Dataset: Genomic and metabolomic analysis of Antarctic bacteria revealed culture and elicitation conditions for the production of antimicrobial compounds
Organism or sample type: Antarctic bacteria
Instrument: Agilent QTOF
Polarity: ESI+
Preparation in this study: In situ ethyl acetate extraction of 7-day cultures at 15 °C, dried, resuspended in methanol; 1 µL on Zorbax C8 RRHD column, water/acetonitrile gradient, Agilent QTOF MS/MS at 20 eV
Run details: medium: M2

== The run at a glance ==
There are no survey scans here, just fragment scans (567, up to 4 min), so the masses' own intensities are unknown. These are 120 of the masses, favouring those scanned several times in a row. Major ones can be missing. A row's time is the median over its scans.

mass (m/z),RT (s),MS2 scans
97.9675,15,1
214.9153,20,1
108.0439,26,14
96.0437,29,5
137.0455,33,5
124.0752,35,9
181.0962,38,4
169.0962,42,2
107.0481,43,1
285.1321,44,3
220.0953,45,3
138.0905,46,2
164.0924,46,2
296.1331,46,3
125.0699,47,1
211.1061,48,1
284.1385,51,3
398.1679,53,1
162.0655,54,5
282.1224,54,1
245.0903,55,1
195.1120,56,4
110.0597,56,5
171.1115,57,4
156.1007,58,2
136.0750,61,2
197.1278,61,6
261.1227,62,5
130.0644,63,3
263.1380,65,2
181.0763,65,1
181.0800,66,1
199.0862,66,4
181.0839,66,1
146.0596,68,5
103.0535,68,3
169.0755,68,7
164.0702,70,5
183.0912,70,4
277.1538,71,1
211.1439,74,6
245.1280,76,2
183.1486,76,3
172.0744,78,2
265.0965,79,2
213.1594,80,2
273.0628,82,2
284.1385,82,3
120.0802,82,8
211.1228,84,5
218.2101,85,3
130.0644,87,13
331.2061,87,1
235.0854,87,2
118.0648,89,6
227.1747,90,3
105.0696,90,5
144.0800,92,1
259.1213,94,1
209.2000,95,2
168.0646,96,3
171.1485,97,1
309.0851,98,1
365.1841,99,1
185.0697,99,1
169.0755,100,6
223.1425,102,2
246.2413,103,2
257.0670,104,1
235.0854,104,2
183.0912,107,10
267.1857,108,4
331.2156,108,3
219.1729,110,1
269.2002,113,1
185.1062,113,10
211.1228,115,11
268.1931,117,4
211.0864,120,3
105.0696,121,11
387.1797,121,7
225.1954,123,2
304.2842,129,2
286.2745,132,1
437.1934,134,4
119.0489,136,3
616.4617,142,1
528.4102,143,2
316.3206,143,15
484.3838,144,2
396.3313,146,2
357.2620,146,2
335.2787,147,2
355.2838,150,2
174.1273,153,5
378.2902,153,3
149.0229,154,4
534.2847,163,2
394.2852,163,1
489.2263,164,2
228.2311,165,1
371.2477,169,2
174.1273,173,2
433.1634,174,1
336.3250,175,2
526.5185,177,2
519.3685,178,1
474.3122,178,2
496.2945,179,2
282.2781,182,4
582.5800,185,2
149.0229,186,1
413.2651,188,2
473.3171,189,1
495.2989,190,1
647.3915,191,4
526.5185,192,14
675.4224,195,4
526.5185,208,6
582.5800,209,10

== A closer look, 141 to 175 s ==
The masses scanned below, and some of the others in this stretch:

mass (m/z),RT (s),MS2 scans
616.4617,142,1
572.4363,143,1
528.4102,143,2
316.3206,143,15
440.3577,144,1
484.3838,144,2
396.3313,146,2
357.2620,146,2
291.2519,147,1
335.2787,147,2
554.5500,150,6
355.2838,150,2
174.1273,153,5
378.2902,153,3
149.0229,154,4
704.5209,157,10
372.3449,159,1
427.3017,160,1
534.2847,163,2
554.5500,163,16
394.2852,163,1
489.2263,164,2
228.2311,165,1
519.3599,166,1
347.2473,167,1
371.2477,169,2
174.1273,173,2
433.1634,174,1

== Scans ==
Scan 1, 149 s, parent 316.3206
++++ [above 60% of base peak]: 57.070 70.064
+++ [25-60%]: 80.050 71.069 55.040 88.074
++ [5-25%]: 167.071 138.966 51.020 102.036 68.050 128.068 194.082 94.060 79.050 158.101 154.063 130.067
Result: Tentative composition C19H42NO2+. Class: Fatty Acyls.
Peak assignments: 57.070 = C4H9+

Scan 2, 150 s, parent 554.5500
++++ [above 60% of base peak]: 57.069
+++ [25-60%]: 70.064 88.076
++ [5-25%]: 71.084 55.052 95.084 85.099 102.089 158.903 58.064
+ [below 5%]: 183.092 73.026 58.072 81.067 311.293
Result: Tentative composition C35H72NO3+.
Peak assignments: 95.084 = C7H11+ | 71.084 = C5H11+ | 57.069 = C4H9+

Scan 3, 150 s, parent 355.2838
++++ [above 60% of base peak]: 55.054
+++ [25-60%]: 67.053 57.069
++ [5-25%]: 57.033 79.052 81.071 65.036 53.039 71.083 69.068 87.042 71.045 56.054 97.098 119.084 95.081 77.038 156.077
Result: C21H39O4+; most likely C21H38O4 as [M+H]+. No structure assigned.
Peak assignments: 119.084 = C9H11+ | 81.071 = C6H9+ | 77.038 = C6H5+ | 69.068 = C5H9+ | 67.053 = C5H7+ | 57.069 = C4H9+ | 57.033 = C3H5O+ | 55.054 = C4H7+ | 53.039 = C4H5+

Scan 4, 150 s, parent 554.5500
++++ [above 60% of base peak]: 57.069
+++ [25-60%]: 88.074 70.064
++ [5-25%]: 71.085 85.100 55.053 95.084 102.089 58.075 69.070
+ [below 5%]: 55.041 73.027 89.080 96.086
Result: Tentative composition C35H72NO3+.
Peak assignments: 95.084 = C7H11+ | 85.100 = C6H13+ | 71.085 = C5H11+ | 69.070 = C5H9+ | 57.069 = C4H9+ | 55.053 = C4H7+

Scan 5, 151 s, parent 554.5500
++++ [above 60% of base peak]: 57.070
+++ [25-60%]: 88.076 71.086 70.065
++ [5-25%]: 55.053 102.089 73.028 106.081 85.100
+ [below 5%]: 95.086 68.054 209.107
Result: Tentative composition C35H72NO3+.
Peak assignments: 95.086 = C7H11+ | 85.100 = C6H13+ | 73.028 = C3H5O2+ | 71.086 = C5H11+ | 57.070 = C4H9+ | 55.053 = C4H7+

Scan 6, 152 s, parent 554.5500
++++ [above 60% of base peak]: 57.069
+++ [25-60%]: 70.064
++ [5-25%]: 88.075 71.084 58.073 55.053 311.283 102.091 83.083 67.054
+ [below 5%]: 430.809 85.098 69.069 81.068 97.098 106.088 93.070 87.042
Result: Tentative composition C35H72NO3+.
Peak assignments: 81.068 = C6H9+ | 71.084 = C5H11+ | 69.069 = C5H9+ | 67.054 = C5H7+ | 57.069 = C4H9+ | 55.053 = C4H7+

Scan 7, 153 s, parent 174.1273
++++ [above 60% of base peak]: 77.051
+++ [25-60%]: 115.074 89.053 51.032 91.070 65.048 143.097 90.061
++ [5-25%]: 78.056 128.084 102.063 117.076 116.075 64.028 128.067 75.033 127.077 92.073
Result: Ion formula C12H16N+; adduct and structure open. This scan alone may not settle the call. Some main peaks are unassigned, so the spectrum may be mixed.

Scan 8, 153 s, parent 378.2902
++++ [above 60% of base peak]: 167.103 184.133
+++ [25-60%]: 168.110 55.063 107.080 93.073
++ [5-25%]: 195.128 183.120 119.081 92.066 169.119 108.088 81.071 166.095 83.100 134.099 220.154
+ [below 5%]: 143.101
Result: Small ions: 107.080 C3H11N2O2+, 81.071 C6H9+.

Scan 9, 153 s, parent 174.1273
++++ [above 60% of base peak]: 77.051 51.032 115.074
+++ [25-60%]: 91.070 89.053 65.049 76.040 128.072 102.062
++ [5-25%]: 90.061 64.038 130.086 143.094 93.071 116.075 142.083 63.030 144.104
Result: Ion formula C12H16N+; adduct and structure open. This scan alone may not settle the call. Some main peaks are unassigned, so the spectrum may be mixed.

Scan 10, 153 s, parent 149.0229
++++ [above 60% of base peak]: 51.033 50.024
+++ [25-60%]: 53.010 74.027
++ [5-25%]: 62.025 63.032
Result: Tentative composition C8H5O3+. Some main peaks are unassigned, so the spectrum may be mixed.

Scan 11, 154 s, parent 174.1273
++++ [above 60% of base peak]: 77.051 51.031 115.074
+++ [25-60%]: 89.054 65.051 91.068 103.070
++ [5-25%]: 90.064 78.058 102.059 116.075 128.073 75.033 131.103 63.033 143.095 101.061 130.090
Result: Ion formula C12H16N+; adduct and structure open. This scan alone may not settle the call. Some main peaks are unassigned, so the spectrum may be mixed.

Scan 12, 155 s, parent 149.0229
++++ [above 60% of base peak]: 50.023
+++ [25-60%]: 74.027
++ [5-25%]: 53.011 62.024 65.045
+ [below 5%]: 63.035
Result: Tentative composition C8H5O3+. Some main peaks are unassigned, so the spectrum may be mixed.

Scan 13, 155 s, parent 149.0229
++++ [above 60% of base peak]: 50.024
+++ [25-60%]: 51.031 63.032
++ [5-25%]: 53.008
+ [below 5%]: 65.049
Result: Tentative composition C8H5O3+. This scan alone may not settle the call. Some main peaks are unassigned, so the spectrum may be mixed.

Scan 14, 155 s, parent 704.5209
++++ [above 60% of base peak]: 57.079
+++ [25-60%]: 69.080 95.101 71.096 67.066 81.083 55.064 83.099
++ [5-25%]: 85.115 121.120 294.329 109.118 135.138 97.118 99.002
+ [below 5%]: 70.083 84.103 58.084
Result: Ion formula C38H75NO8P+; adduct and structure open. This scan alone may not settle the call. Some main peaks are unassigned, so the spectrum may be mixed.

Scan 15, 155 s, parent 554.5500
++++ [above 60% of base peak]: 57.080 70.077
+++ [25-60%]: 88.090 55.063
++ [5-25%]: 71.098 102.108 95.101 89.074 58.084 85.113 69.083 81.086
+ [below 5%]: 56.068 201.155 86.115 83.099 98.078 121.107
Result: Tentative composition C35H72NO3+. This scan alone may not settle the call. Some main peaks are unassigned, so the spectrum may be mixed.

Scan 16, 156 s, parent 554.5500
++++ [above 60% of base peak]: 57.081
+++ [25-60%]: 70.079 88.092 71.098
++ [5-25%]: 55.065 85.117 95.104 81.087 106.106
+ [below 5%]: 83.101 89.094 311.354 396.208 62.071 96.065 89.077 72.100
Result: Tentative composition C35H72NO3+. This scan alone may not settle the call. Some main peaks are unassigned, so the spectrum may be mixed.

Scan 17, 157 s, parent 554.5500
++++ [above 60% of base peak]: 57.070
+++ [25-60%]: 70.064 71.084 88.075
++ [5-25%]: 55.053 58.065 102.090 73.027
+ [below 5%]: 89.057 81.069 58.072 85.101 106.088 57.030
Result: Tentative composition C35H72NO3+.
Peak assignments: 81.069 = C6H9+ | 73.027 = C3H5O2+ | 71.084 = C5H11+ | 57.070 = C4H9+ | 55.053 = C4H7+

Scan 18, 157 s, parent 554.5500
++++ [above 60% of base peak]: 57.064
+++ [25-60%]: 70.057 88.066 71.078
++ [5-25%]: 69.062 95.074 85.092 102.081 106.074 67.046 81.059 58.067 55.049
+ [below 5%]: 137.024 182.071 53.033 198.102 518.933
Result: Tentative composition C35H72NO3+. This scan alone may not settle the call. Some main peaks are unassigned, so the spectrum may be mixed.

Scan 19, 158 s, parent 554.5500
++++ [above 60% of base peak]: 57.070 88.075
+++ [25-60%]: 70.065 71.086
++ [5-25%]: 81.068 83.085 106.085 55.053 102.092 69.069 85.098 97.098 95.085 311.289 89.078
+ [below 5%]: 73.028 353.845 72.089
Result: Tentative composition C35H72NO3+.
Peak assignments: 95.085 = C7H11+ | 83.085 = C6H11+ | 81.068 = C6H9+ | 73.028 = C3H5O2+ | 71.086 = C5H11+ | 69.069 = C5H9+ | 57.070 = C4H9+ | 55.053 = C4H7+

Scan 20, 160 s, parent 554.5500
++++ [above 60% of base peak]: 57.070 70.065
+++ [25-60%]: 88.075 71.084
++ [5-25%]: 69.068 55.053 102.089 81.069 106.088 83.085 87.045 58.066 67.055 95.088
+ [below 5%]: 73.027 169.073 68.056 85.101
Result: Tentative composition C35H72NO3+.
Peak assignments: 87.045 = C4H7O2+ | 83.085 = C6H11+ | 81.069 = C6H9+ | 73.027 = C3H5O2+ | 71.084 = C5H11+ | 67.055 = C5H7+ | 57.070 = C4H9+ | 55.053 = C4H7+

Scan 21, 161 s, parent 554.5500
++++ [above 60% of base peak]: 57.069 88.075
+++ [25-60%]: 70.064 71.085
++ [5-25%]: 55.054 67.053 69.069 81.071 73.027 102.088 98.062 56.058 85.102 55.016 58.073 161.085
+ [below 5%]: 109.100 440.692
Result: Tentative composition C35H72NO3+.
Peak assignments: 109.100 = C8H13+ | 85.102 = C6H13+ | 81.071 = C6H9+ | 73.027 = C3H5O2+ | 71.085 = C5H11+ | 69.069 = C5H9+ | 67.053 = C5H7+ | 57.069 = C4H9+ | 55.054 = C4H7+ | 55.016 = C3H3O+

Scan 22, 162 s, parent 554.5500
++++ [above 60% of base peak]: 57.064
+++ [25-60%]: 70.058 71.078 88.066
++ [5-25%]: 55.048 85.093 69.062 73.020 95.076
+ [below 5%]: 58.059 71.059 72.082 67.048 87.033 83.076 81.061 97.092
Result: Tentative composition C35H72NO3+. This scan alone may not settle the call. Some main peaks are unassigned, so the spectrum may be mixed.

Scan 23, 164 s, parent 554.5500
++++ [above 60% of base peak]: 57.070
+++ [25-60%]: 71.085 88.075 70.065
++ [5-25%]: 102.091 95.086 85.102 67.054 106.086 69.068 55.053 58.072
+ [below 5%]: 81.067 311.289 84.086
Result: Tentative composition C35H72NO3+.
Peak assignments: 95.086 = C7H11+ | 85.102 = C6H13+ | 71.085 = C5H11+ | 67.054 = C5H7+ | 57.070 = C4H9+ | 55.053 = C4H7+

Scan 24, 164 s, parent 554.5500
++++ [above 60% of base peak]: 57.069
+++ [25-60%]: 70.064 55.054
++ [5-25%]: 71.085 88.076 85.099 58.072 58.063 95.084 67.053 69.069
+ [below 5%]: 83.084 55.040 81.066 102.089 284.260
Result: Tentative composition C35H72NO3+.
Peak assignments: 95.084 = C7H11+ | 71.085 = C5H11+ | 69.069 = C5H9+ | 67.053 = C5H7+ | 57.069 = C4H9+ | 55.054 = C4H7+

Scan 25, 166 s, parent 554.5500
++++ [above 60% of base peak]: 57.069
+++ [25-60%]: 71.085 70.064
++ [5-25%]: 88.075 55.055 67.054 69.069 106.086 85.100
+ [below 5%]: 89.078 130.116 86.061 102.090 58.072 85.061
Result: Tentative composition C35H72NO3+.
Peak assignments: 85.100 = C6H13+ | 71.085 = C5H11+ | 69.069 = C5H9+ | 67.054 = C5H7+ | 57.069 = C4H9+ | 55.055 = C4H7+

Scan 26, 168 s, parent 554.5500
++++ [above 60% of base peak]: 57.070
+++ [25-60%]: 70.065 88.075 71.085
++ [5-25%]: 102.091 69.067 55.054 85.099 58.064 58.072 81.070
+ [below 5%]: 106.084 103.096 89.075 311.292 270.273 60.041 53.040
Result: Tentative composition C35H72NO3+.
Peak assignments: 85.099 = C6H13+ | 81.070 = C6H9+ | 71.085 = C5H11+ | 57.070 = C4H9+ | 55.054 = C4H7+

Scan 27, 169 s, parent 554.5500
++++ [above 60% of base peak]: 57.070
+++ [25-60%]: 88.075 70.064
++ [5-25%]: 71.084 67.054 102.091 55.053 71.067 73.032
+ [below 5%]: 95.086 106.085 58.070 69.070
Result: Tentative composition C35H72NO3+.
Peak assignments: 95.086 = C7H11+ | 71.084 = C5H11+ | 67.054 = C5H7+ | 57.070 = C4H9+ | 55.053 = C4H7+

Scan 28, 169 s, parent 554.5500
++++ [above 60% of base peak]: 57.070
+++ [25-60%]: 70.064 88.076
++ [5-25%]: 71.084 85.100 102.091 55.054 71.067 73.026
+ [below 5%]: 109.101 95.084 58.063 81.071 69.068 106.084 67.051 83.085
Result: Tentative composition C35H72NO3+.
Peak assignments: 109.101 = C8H13+ | 95.084 = C7H11+ | 85.100 = C6H13+ | 71.084 = C5H11+ | 57.070 = C4H9+ | 55.054 = C4H7+

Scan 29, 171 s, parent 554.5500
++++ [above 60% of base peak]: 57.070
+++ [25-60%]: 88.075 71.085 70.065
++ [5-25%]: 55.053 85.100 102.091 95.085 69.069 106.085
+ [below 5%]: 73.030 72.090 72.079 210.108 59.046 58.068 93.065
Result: Tentative composition C35H72NO3+.
Peak assignments: 95.085 = C7H11+ | 85.100 = C6H13+ | 71.085 = C5H11+ | 69.069 = C5H9+ | 57.070 = C4H9+ | 55.053 = C4H7+

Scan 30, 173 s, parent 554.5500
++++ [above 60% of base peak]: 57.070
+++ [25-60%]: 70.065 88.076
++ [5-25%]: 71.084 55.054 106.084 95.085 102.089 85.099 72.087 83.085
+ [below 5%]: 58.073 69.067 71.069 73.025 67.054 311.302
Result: Tentative composition C35H72NO3+.
Peak assignments: 95.085 = C7H11+ | 83.085 = C6H11+ | 71.084 = C5H11+ | 57.070 = C4H9+ | 55.054 = C4H7+

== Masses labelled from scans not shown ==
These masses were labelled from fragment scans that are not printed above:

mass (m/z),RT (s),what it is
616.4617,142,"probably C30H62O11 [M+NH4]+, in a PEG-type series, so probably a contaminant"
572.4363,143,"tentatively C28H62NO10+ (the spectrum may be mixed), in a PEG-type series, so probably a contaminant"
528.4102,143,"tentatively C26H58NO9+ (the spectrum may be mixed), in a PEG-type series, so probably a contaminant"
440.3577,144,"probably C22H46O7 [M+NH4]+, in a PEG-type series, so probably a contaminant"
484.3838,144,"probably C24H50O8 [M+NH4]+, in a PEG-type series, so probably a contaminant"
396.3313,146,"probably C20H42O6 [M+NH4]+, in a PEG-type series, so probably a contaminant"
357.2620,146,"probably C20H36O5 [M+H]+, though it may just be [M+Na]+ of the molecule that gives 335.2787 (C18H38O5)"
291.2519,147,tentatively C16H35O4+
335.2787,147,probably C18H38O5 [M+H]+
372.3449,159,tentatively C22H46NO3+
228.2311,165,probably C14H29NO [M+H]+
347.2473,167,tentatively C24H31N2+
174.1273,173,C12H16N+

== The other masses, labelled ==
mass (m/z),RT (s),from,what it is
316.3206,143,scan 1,tentatively C19H42NO2+
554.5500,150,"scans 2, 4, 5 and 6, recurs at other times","tentatively C35H72NO3+ (perhaps background, or a peak's tail)"
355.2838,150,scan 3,probably C21H38O4 [M+H]+
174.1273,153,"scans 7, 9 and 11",probably C12H16N+ (the spectrum may be mixed)
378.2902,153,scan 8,unassigned
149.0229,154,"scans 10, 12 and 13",tentatively C8H5O3+ (the spectrum may be mixed)
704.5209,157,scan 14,probably C38H75NO8P+ (the spectrum may be mixed)
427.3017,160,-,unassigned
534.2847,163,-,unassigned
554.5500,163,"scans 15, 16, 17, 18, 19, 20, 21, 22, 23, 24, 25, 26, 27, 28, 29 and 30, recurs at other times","tentatively C35H72NO3+ (the spectrum may be mixed) (perhaps background, or a peak's tail)"
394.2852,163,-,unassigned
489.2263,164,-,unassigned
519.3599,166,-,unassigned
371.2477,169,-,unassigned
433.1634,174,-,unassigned